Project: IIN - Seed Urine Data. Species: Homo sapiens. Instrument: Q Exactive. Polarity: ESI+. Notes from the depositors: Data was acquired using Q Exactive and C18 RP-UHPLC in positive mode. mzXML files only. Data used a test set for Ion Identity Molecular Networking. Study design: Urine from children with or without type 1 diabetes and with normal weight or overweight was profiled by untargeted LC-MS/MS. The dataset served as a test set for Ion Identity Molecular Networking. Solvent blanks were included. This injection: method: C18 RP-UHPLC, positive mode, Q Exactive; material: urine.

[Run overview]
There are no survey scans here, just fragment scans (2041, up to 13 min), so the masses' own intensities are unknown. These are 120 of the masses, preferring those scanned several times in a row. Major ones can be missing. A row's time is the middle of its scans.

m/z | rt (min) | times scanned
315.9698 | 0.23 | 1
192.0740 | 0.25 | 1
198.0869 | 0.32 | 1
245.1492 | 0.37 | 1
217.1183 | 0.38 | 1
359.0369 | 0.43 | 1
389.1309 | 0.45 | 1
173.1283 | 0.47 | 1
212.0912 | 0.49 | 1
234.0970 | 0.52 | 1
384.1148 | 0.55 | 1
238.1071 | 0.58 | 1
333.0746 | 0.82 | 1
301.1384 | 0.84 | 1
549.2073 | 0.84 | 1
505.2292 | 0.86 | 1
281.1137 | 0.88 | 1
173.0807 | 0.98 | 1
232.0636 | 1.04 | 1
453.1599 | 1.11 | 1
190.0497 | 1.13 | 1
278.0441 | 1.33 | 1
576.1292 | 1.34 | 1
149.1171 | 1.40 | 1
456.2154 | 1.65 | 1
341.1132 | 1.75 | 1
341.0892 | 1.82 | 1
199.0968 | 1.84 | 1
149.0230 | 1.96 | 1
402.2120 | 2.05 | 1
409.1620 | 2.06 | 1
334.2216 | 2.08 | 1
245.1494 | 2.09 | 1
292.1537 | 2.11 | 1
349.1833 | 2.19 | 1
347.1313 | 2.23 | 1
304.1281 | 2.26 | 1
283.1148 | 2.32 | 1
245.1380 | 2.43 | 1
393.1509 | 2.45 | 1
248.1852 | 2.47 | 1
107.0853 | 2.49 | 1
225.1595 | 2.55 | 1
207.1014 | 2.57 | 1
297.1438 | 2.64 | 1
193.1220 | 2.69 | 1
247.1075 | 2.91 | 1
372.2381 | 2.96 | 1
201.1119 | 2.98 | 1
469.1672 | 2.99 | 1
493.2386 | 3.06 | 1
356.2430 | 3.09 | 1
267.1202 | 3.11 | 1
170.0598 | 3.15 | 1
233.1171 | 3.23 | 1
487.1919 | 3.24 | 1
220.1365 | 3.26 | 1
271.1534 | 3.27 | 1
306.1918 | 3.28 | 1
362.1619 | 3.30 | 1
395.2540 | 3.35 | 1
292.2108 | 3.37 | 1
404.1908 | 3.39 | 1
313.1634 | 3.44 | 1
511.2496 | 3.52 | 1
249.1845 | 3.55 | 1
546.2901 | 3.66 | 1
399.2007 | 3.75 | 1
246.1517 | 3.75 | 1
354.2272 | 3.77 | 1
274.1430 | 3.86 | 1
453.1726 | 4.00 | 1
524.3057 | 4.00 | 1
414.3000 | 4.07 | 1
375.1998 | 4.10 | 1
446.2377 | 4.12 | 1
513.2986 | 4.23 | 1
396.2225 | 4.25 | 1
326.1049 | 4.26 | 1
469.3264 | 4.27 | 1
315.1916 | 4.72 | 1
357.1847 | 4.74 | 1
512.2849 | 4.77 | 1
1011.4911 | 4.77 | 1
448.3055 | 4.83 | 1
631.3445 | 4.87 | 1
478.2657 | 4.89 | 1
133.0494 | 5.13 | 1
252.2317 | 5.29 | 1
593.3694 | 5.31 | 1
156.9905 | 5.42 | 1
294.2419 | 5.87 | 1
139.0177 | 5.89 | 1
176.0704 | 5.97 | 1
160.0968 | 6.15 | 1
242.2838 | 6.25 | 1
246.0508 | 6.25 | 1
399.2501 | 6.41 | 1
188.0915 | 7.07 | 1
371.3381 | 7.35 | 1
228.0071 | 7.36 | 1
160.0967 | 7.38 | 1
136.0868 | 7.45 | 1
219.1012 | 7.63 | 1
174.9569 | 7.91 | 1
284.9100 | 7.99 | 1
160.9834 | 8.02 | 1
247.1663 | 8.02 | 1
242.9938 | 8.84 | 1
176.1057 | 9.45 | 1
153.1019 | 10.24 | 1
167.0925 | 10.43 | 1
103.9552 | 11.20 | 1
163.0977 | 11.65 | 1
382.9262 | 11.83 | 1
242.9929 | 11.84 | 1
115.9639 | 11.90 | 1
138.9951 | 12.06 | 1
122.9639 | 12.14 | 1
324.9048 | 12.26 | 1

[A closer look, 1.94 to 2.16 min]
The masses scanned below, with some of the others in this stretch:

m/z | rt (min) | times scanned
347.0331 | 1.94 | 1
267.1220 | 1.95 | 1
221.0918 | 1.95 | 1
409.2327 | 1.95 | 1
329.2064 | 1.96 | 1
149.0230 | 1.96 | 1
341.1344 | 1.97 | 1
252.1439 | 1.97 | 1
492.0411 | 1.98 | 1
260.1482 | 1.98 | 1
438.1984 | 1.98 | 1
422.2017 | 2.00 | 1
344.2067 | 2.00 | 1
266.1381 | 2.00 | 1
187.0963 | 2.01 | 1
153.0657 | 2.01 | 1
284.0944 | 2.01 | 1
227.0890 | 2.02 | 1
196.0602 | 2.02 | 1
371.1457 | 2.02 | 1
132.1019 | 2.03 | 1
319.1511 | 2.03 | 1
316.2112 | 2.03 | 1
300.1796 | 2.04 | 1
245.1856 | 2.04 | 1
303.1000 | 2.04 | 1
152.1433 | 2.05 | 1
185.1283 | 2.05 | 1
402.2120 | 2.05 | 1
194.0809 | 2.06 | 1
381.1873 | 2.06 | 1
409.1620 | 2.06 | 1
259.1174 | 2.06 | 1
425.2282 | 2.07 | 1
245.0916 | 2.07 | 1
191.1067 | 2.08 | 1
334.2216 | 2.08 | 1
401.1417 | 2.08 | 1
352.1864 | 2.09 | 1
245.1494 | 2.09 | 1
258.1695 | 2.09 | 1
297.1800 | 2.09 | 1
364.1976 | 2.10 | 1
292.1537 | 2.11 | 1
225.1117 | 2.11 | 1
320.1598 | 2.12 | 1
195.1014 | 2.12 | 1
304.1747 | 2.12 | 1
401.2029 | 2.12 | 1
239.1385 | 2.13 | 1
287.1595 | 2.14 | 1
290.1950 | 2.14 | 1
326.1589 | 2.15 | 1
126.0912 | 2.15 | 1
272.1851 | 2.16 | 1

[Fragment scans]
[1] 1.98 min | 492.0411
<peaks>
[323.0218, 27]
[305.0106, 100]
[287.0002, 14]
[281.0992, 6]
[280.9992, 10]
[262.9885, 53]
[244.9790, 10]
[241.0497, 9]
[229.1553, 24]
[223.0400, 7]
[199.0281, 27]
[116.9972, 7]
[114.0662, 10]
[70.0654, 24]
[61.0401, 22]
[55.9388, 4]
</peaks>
Small ions: 114.0662 C4H8N3O+, 70.0654 C4H8N+. Possible markers: 70.0654 (proline immonium). Formula: undetermined. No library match.

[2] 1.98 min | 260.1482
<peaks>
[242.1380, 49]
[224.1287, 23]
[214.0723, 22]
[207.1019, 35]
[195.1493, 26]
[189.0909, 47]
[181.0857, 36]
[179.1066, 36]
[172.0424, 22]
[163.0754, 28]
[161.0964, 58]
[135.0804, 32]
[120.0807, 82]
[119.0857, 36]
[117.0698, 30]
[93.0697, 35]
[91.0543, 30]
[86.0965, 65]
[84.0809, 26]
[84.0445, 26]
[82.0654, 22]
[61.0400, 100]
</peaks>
Tentative composition C12H22NO5+. A better scan would help confirm this.
Assigned peaks: 82.0654 C5H8N+; 84.0445 C4H6NO+; 84.0809 C5H10N+; 86.0965 C5H12N+; 91.0543 C7H7+; 93.0697 C7H9+; 117.0698 C9H9+; 119.0857 C9H11+; 120.0807 C8H10N+; 135.0804 C9H11O+; 161.0964 C11H13O+; 163.0754 C10H11O2+; 179.1066 C11H15O2+; 181.0857 C10H13O3+; 189.0909 C12H13O2+; 207.1019 C12H15O3+ (2 H2O + NH3 lost); 224.1287 C12H18NO3+ (2 H2O lost); 242.1380 C12H20NO4+ (H2O lost)

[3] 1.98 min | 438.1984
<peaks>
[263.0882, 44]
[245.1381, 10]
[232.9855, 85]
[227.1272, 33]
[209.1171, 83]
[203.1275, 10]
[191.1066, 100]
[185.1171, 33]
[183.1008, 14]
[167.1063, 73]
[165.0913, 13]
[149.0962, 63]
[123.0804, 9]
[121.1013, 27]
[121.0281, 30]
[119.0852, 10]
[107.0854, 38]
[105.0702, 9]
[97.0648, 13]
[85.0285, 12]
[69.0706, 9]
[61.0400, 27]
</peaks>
Small ions: 165.0913 C10H13O2+, 149.0962 C10H13O+, 123.0804 C8H11O+, 121.1013 C9H13+, 119.0852 C9H11+, 107.0854 C8H11+, 105.0702 C8H9+, 97.0648 C6H9O+, 85.0285 C4H5O2+, 69.0706 C5H9+. Formula: undetermined. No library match.

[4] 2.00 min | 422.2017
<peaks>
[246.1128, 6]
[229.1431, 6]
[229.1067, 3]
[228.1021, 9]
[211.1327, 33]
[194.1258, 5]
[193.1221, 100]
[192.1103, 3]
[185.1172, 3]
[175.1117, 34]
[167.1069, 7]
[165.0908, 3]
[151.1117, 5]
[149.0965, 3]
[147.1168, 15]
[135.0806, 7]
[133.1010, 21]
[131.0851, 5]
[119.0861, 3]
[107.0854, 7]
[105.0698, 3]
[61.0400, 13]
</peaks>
C18H32NO10+; most likely C18H28O10 as [M+NH4]+. No structure assigned.
Assigned peaks: 107.0854 C8H11+; 131.0851 C10H11+; 133.1010 C10H13+; 135.0806 C9H11O+; 147.1168 C11H15+; 151.1117 C10H15O+; 167.1069 C10H15O2+; 175.1117 C12H15O+; 193.1221 C12H17O2+; 211.1327 C12H19O3+; 228.1021 C14H14NO2+; 229.1431 C12H21O4+

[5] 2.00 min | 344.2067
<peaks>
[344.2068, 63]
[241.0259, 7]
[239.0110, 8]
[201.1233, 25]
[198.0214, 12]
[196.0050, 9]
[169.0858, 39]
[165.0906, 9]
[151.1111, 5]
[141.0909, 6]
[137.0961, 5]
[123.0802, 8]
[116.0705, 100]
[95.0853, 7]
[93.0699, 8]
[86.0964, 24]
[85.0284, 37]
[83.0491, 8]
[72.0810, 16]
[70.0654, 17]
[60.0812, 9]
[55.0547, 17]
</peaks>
Tentatively the lipid CAR 10:2;O2 (C17H29NO6, [M+H]+).
Assigned peaks: 55.0547 C4H7+; 60.0812 C3H10N+; 70.0654 C4H8N+; 72.0810 C4H10N+; 83.0491 C5H7O+; 85.0284 C4H5O2+; 86.0964 C5H12N+; 93.0699 C7H9+; 95.0853 C7H11+; 116.0705 C5H10NO2+; 123.0802 C8H11O+; 137.0961 C9H13O+; 141.0909 C8H13O2+; 151.1111 C10H15O+; 165.0906 C10H13O2+; 169.0858 C9H13O3+; 344.2068 C17H30NO6+ (precursor)

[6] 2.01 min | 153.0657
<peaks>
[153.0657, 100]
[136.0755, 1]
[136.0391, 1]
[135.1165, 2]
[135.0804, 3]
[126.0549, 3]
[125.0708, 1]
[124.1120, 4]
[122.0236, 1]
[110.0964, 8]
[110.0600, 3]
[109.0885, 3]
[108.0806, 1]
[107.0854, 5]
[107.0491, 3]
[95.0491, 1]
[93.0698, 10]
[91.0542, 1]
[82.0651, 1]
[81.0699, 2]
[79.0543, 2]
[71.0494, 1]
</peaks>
Ion formula C7H9N2O2+; adduct and structure open.

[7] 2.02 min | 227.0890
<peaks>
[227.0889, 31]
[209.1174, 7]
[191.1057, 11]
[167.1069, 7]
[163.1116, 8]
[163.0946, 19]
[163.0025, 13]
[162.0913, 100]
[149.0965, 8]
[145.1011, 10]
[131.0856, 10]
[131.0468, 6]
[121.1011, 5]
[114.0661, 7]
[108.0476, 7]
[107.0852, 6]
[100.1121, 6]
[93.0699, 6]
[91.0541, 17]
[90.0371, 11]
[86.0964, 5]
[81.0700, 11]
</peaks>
Tentative composition C9H16NaO5+. This spectrum alone may not be enough to confirm it. Some main peaks are unassigned, so the spectrum may be mixed.

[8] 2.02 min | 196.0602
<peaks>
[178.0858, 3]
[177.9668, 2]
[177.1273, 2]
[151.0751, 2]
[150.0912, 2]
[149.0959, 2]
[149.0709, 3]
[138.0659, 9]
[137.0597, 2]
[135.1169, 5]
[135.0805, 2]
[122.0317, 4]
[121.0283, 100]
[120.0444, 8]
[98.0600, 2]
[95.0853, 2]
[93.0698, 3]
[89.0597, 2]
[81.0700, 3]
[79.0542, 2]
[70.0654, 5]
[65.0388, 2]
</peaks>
Ion formula C9H10NO4+; adduct and structure open. A better scan would help confirm this.
Assigned peaks: 120.0444 C7H6NO+ (C2H4O3 lost); 121.0283 C7H5O2+ (C2H5NO2 lost)

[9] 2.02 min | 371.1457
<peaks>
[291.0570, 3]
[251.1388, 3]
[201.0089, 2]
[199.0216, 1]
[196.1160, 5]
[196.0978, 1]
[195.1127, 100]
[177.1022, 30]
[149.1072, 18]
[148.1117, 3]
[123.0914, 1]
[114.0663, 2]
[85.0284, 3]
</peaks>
Small ions: 149.1072 C9H13N2+. Candidate ion formulas, none certain: C17H19N6O4+, score 0.47. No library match.

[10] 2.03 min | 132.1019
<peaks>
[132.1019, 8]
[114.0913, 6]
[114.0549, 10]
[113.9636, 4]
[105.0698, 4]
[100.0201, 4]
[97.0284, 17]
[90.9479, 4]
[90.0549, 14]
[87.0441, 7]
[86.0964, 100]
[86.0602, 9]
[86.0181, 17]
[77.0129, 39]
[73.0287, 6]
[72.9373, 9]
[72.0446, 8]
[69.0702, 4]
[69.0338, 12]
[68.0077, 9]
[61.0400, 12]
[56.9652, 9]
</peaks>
C6H14NO2+; most likely C6H13NO2 as [M+H]+. No structure assigned. A better scan would help confirm this.
Assigned peaks: 69.0338 C4H5O+; 69.0702 C5H9+ (CH5NO2 lost); 72.0446 C3H6NO+ (C3H8O lost); 73.0287 C3H5O2+ (C3H9N lost); 86.0602 C4H8NO+ (C2H6O lost); 86.0964 C5H12N+ (CH2O2 lost); 87.0441 C4H7O2+ (C2H7N lost); 90.0549 C3H8NO2+ (C3H6 lost); 114.0913 C6H12NO+ (H2O lost); 132.1019 C6H14NO2+ (precursor)

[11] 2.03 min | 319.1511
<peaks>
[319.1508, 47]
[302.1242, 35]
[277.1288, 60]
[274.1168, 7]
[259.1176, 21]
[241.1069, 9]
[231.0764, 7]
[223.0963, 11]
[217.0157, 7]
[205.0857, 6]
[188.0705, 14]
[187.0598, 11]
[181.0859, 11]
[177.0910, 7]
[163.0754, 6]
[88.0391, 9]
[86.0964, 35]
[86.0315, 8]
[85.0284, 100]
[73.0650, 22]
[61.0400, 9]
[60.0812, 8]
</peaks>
Precursor loses NH3 to 302.1242. Small ions: 88.0391 C3H6NO2+, 86.0964 C5H12N+, 85.0284 C4H5O2+, 73.0650 C4H9O+, 60.0812 C3H10N+. Possible markers: 86.0964 (leucine or isoleucine immonium), 85.0284 (the acylcarnitine marker). Candidate ion formulas, none certain: C14H27N2O2S2+, score 0.12. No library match.

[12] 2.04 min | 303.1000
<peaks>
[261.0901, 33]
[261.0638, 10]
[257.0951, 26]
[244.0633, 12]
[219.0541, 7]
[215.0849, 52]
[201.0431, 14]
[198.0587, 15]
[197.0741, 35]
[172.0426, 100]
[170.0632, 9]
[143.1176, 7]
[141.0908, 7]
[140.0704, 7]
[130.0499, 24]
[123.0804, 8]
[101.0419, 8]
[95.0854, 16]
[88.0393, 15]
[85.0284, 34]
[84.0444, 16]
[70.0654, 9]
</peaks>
C12H19N2O5S+; most likely C12H18N2O5S as [M+H]+. No structure assigned.
Assigned peaks: 70.0654 C4H8N+; 84.0444 C4H6NO+; 85.0284 C4H5O2+; 88.0393 C3H6NO2+; 95.0854 C7H11+; 101.0419 C5H9S+; 123.0804 C8H11O+; 130.0499 C5H8NO3+; 140.0704 C7H10NO2+; 141.0908 C8H13O2+; 143.1176 C7H15N2O+; 170.0632 C8H12NOS+; 172.0426 C7H10NO2S+; 197.0741 C9H13N2OS+; 198.0587 C9H12NO2S+; 215.0849 C9H15N2O2S+ (C3H4O3 lost); 244.0633 C10H14NO4S+ (C2H5NO lost); 257.0951 C11H17N2O3S+ (CH2O2 lost); 261.0901 C10H17N2O4S+ (C2H2O lost)

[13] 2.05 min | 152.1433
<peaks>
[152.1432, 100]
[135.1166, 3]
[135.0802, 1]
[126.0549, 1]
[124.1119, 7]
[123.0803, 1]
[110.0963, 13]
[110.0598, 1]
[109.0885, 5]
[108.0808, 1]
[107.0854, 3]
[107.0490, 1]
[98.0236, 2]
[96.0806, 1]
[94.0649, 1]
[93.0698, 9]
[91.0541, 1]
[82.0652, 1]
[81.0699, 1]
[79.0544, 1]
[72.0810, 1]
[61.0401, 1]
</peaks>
C10H18N+; most likely C10H17N as [M+H]+. No structure assigned.
Assigned peaks: 72.0810 C4H10N+ (C6H8 lost); 79.0544 C6H7+ (C4H11N lost); 81.0699 C6H9+ (C4H9N lost); 82.0652 C5H8N+ (C5H10 lost); 93.0698 C7H9+ (C3H9N lost); 94.0649 C6H8N+ (C4H10 lost); 96.0806 C6H10N+ (C4H8 lost); 107.0854 C8H11+ (C2H7N lost); 108.0808 C7H10N+ (C3H8 lost); 110.0963 C7H12N+ (C3H6 lost); 124.1119 C8H14N+ (C2H4 lost); 135.1166 C10H15+ (NH3 lost); 152.1432 C10H18N+ (precursor)

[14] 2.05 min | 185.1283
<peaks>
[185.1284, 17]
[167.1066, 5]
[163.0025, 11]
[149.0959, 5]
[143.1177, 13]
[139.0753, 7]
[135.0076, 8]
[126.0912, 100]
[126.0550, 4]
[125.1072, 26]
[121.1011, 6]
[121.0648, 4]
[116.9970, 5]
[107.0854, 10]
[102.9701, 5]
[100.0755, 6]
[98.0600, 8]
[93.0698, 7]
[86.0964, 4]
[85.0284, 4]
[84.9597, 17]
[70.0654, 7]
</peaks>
C9H17N2O2+; most likely C9H16N2O2 as [M+H]+. No structure assigned.
Chance of each structure for C9H16N2O2 [M+H]+: N-[3-(2-oxopyrrolidin-1-yl)propyl]acetamide, CC(=O)NCCCN1CCCC1=O 0.41; other 0.59
Assigned peaks: 70.0654 C4H8N+; 93.0698 C7H9+ (C2H8N2O2 lost); 98.0600 C5H8NO+ (C4H9NO lost); 100.0755 C5H10NO+ (C4H7NO lost); 107.0854 C8H11+ (CH6N2O2 lost); 121.0648 C8H9O+; 125.1072 C7H13N2+ (C2H4O2 lost); 126.0912 C7H12NO+ (C2H5NO lost); 139.0753 C8H11O2+ (CH6N2 lost); 143.1177 C7H15N2O+ (C2H2O lost); 185.1284 C9H17N2O2+ (precursor)

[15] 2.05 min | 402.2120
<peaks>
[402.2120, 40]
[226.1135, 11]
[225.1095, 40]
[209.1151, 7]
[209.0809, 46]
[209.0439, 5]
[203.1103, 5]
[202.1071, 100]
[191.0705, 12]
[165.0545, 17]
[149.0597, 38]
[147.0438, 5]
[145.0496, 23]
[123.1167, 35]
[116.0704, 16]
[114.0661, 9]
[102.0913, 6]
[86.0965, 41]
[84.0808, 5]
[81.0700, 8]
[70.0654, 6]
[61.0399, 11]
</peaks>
C19H32NO8+; most likely C19H31NO8 as [M+H]+. No structure assigned. A better scan would help confirm this.
Chance of each structure for C19H31NO8 [M+H]+: CC1(C)CC(OC(=O)CCC(=O)O)CC(C)(C)N1CCOC(=O)CCC(=O)O (in silico) 0.18; other 0.82
Assigned peaks: 70.0654 C4H8N+; 81.0700 C6H9+; 84.0808 C5H10N+; 86.0965 C5H12N+; 102.0913 C5H12NO+; 116.0704 C5H10NO2+; 123.1167 C9H15+; 145.0496 C6H9O4+; 147.0438 C9H7O2+; 149.0597 C9H9O2+; 165.0545 C9H9O3+; 191.0705 C11H11O3+; 202.1071 C9H16NO4+; 209.0439 C10H9O5+; 209.0809 C11H13O4+; 402.2120 C19H32NO8+ (precursor)

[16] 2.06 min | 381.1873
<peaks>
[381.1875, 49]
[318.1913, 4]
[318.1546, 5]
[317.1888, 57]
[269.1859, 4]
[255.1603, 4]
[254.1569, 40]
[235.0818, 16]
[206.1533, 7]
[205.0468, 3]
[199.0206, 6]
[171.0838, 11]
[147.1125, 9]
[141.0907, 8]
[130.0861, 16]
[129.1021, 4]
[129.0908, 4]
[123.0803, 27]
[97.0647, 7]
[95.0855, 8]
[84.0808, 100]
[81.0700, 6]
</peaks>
Candidate ion formulas, none certain: C16H33N2O4S2+, score 0.55. The first would be C16H32N2O4S2 as [M+H]+. If C16H33N2O4S2+: peaks explained: 318.1546 C15H28NO2S2+, 317.1888 C15H29N2O3S+, 254.1569 C14H24NOS+, 235.0818 C10H19O2S2+, 206.1533 C13H20NO+, 171.0838 C9H15OS+, 147.1125 C6H15N2O2+, 141.0907 C8H13O2+, 130.0861 C6H12NO2+, 129.1021 C6H13N2O+, 129.0908 C7H13O2+, 123.0803 C8H11O+, 97.0647 C6H9O+, 95.0855 C7H11+, 84.0808 C5H10N+, 81.0700 C6H9+. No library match.

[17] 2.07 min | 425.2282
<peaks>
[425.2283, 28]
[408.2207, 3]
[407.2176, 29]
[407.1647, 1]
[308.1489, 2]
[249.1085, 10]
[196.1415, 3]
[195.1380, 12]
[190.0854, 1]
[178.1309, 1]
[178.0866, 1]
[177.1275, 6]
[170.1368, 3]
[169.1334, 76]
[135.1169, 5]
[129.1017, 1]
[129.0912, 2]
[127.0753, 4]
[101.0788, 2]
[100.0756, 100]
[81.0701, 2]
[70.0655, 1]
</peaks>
Precursor loses H2O to 407.2176. Candidate ion formulas, none certain: C21H33N2O7+, score 0.86. The first would be C21H32N2O7 as [M+H]+. If C21H33N2O7+: fragment formulas: 407.2176 C21H31N2O6+, 249.1085 C9H17N2O6+, 195.1380 C12H19O2+, 177.1275 C12H17O+, 169.1334 C9H17N2O+, 135.1169 C10H15+, 127.0753 C7H11O2+, 100.0756 C5H10NO+. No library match.

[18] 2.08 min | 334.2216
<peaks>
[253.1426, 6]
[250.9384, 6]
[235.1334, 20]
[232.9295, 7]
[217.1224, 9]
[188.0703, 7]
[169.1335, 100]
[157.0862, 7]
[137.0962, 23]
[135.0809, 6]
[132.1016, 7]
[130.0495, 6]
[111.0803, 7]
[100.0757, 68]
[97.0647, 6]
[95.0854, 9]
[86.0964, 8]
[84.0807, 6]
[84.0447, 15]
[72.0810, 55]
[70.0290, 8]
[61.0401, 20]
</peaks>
Tentative composition C16H32NO6+. This ion alone may not settle the call.
Assigned peaks: 70.0290 C3H4NO+; 72.0810 C4H10N+; 84.0447 C4H6NO+; 84.0807 C5H10N+; 86.0964 C5H12N+; 95.0854 C7H11+; 97.0647 C6H9O+; 100.0757 C5H10NO+; 111.0803 C7H11O+; 130.0495 C5H8NO3+; 132.1016 C6H14NO2+; 135.0809 C9H11O+; 137.0962 C9H13O+; 157.0862 C8H13O3+; 217.1224 C14H17O2+; 235.1334 C14H19O3+; 253.1426 C14H21O4+

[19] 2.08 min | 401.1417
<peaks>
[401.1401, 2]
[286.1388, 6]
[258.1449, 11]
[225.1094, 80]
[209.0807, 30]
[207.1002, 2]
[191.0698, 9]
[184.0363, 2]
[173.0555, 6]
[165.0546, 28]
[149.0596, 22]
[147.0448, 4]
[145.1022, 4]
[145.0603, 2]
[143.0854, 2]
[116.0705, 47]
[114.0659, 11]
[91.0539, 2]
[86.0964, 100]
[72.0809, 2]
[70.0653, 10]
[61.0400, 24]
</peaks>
Precursor loses C6H8O6 to 225.1094. Small ions: 173.0555 C6H9N2O4+, 116.0705 C5H10NO2+, 114.0659 C4H8N3O+, 86.0964 C5H12N+, 70.0653 C4H8N+. Possible markers: 86.0964 (leucine or isoleucine immonium). Candidate ion formulas, none certain: C14H21N6O8+, score 0.36. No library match.

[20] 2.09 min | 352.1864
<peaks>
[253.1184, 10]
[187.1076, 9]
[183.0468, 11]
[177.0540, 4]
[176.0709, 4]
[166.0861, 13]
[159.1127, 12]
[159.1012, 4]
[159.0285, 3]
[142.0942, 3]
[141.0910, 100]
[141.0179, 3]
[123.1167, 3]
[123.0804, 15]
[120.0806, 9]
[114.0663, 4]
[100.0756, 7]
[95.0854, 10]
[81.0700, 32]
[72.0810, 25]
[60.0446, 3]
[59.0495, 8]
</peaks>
[M+H]+ of C17H25N3O5; a weak lead is Val-Ser-Phe, CC(C)C(N)C(=O)NC(CO)C(=O)NC(Cc1ccccc1)C(=O)O or something close to it.
Chance of each structure for C17H25N3O5 [M+H]+: Val-Ser-Phe, CC(C)C(N)C(=O)NC(CO)C(=O)NC(Cc1ccccc1)C(=O)O 0.24; other 0.76
Assigned peaks: 59.0495 C3H7O+; 72.0810 C4H10N+; 81.0700 C6H9+; 95.0854 C7H11+; 100.0756 C5H10NO+; 120.0806 C8H10N+; 123.0804 C8H11O+; 141.0910 C8H13O2+; 159.1127 C7H15N2O2+; 166.0861 C9H12NO2+; 187.1076 C8H15N2O3+; 253.1184 C12H17N2O4+ (C5H9NO lost)

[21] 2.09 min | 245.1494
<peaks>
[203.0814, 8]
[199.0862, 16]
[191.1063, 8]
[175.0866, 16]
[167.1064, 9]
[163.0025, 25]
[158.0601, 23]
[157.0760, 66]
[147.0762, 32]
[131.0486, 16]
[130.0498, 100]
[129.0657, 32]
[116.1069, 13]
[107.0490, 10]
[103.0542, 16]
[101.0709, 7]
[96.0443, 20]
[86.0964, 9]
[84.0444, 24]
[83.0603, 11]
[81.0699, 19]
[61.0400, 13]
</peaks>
[M+H]+ of C11H20N2O4; best candidate, uncertain: isocaproylglutamine, CC(C)CCC(=O)NC(CCC(N)=O)C(=O)O.
Chance of each structure for C11H20N2O4 [M+H]+: isocaproylglutamine, CC(C)CCC(=O)NC(CCC(N)=O)C(=O)O 0.62; hexanoylglutamine, CCCCCC(=O)NC(CCC(N)=O)C(=O)O 0.17; other 0.21
Assigned peaks: 81.0699 C6H9+; 83.0603 C4H7N2+; 84.0444 C4H6NO+; 86.0964 C5H12N+; 96.0443 C5H6NO+; 101.0709 C4H9N2O+; 103.0542 C8H7+; 107.0490 C7H7O+; 116.1069 C6H14NO+; 129.0657 C5H9N2O2+; 130.0498 C5H8NO3+; 131.0486 C9H7O+; 147.0762 C5H11N2O3+ (C6H10O lost); 157.0760 C10H9N2+; 167.1064 C10H15O2+ (CH6N2O2 lost); 175.0866 C10H11N2O+

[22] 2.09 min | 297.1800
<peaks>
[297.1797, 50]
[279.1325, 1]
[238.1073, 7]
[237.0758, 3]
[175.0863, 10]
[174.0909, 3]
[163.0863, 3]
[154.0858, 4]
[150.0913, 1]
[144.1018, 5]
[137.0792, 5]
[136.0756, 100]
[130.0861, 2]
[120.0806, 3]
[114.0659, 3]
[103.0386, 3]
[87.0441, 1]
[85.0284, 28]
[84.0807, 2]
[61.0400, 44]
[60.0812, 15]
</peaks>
Small ions: 144.1018 C7H14NO2+, 136.0756 C8H10NO+, 85.0284 C4H5O2+, 60.0812 C3H10N+. Possible markers: 136.0756 (tyrosine immonium), 85.0284 (the acylcarnitine marker). Candidate ion formulas, none certain: C15H25N2O4+, score 0.39. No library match.

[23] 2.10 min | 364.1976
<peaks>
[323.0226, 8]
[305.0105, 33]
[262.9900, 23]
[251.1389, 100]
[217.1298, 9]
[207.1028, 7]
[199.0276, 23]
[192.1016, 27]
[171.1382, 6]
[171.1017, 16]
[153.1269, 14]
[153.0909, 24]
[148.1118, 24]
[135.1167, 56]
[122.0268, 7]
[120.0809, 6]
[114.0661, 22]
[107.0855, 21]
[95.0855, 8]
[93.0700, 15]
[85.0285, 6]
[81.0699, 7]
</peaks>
Tentative composition C16H30NO8+. A better scan would help confirm this.

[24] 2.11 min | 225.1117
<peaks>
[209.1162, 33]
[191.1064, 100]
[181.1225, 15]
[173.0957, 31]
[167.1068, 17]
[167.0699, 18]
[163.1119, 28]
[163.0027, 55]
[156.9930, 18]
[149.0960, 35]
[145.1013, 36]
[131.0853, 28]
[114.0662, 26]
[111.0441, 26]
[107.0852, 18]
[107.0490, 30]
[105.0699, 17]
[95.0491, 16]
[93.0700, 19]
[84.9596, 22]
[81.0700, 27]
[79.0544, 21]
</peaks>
Precursor loses CO2 to 181.1225, C5H8O4 to 93.0700, C6H10O4 to 79.0544. Small ions: 163.1119 C11H15O+, 149.0960 C10H13O+, 145.1013 C11H13+, 131.0853 C10H11+, 111.0441 C6H7O2+, 107.0852 C8H11+, 107.0490 C7H7O+, 105.0699 C8H9+, 95.0491 C6H7O+, 93.0700 C7H9+, 81.0700 C6H9+, 79.0544 C6H7+. Formula: undetermined. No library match.

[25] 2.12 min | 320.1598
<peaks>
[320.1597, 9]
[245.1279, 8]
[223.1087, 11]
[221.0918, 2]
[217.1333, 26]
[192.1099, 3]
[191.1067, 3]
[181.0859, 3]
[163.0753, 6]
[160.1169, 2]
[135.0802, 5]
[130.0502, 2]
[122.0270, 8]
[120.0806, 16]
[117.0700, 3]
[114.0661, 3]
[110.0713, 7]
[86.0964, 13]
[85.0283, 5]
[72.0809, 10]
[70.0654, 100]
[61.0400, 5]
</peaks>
Likely Pro-Phe-Gly, O=C(O)CNC(=O)C(Cc1ccccc1)NC(=O)C1CCCN1 or a close isomer (C16H21N3O4, [M+H]+).
Assigned peaks: 70.0654 C4H8N+; 72.0809 C4H10N+; 85.0283 C4H5O2+; 86.0964 C5H12N+; 110.0713 C5H8N3+; 120.0806 C8H10N+; 135.0802 C9H11O+; 163.0753 C10H11O2+; 217.1333 C13H17N2O+; 245.1279 C14H17N2O2+ (C2H5NO2 lost); 320.1597 C16H22N3O4+ (precursor)

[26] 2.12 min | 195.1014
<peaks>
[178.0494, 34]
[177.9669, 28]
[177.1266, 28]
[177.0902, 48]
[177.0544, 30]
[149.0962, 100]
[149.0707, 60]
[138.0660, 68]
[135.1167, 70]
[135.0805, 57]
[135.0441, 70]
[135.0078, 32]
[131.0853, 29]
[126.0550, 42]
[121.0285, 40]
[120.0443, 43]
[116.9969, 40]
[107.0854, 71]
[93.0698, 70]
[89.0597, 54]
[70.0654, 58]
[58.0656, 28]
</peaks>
Precursor loses H2O to 177.0902, CH2O2 to 149.0962, C2H4O2 to 135.0805, CH2O2 + H2O to 131.0853. Small ions: 149.0962 C10H13O+, 138.0660 C6H8N3O+, 135.1167 C10H15+, 135.0805 C9H11O+, 131.0853 C10H11+, 126.0550 C6H8NO2+, 107.0854 C8H11+, 93.0698 C7H9+, 89.0597 C4H9O2+, 70.0654 C4H8N+, 58.0656 C3H8N+. Possible markers: 89.0597 (polyethylene glycol unit), 70.0654 (proline immonium). Formula: undetermined. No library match.

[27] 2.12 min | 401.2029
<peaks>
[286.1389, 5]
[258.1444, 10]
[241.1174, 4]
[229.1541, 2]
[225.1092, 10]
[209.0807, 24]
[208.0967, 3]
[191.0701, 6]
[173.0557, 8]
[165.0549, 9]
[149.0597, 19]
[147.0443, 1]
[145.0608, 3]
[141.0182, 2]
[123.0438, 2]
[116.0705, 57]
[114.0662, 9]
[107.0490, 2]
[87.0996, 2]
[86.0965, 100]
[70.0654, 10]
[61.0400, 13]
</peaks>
C17H29N4O7+; most likely C17H28N4O7 as [M+H]+. No structure assigned.
Assigned peaks: 70.0654 C4H8N+; 86.0965 C5H12N+; 114.0662 C4H8N3O+; 116.0705 C5H10NO2+; 149.0597 C9H9O2+; 165.0549 C9H9O3+; 173.0557 C6H9N2O4+; 191.0701 C11H11O3+; 209.0807 C11H13O4+; 258.1444 C11H20N3O4+; 286.1389 C12H20N3O5+

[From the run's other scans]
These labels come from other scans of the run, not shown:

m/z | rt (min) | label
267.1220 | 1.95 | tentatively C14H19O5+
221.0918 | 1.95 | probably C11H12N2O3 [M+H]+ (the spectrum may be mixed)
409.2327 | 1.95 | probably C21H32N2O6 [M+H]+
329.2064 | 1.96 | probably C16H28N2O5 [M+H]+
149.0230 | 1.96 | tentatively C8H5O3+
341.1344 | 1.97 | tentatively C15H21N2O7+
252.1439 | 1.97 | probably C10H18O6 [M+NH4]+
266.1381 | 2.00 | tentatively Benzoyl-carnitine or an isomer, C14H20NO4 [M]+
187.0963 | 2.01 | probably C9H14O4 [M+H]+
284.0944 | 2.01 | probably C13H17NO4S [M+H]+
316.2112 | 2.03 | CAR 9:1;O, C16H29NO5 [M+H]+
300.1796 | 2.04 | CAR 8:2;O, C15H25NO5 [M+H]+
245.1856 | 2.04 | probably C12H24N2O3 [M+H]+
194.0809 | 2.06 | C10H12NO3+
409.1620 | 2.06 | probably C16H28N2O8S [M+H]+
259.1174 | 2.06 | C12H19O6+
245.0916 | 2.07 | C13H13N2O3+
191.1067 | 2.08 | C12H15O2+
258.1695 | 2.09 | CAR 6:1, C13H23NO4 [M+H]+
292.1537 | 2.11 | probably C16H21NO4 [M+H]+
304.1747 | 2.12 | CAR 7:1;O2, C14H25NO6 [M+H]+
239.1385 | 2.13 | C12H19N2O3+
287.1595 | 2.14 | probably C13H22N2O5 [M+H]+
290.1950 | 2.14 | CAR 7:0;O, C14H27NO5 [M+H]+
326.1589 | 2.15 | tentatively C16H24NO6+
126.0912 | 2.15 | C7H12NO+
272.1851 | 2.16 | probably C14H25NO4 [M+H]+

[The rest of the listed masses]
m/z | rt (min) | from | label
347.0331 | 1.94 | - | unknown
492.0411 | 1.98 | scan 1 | unknown
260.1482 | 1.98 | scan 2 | tentatively C12H22NO5+
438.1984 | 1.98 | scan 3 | unknown
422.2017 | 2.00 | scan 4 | probably C18H28O10 [M+NH4]+
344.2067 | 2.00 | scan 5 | tentatively CAR 10:2;O2, C17H29NO6 [M+H]+
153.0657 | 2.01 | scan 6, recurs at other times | probably C7H9N2O2+ (perhaps background, or a peak's tail)
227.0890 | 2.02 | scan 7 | tentatively C9H16NaO5+ (the spectrum may be mixed)
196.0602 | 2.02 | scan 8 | probably C9H10NO4+
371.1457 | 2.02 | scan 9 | unknown
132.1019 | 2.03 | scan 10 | probably C6H13NO2 [M+H]+
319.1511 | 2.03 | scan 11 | unknown
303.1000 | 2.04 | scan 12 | probably C12H18N2O5S [M+H]+
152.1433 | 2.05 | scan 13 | probably C10H17N [M+H]+
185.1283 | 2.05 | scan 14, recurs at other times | probably C9H16N2O2 [M+H]+ (perhaps background, or a peak's tail)
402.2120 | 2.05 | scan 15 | probably C19H31NO8 [M+H]+
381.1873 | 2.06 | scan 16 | unknown
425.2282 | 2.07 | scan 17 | unknown
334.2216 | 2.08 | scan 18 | tentatively C16H32NO6+
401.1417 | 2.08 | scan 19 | unknown
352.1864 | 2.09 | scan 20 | tentatively Val-Ser-Phe or an isomer, C17H25N3O5 [M+H]+
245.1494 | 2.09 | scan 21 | tentatively isocaproylglutamine, C11H20N2O4 [M+H]+
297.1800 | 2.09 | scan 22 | unknown
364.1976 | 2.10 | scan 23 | tentatively C16H30NO8+
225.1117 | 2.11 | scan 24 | unknown
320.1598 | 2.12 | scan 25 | likely Pro-Phe-Gly or an isomer, C16H21N3O4 [M+H]+
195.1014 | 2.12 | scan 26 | unknown
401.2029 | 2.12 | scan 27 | probably C17H28N4O7 [M+H]+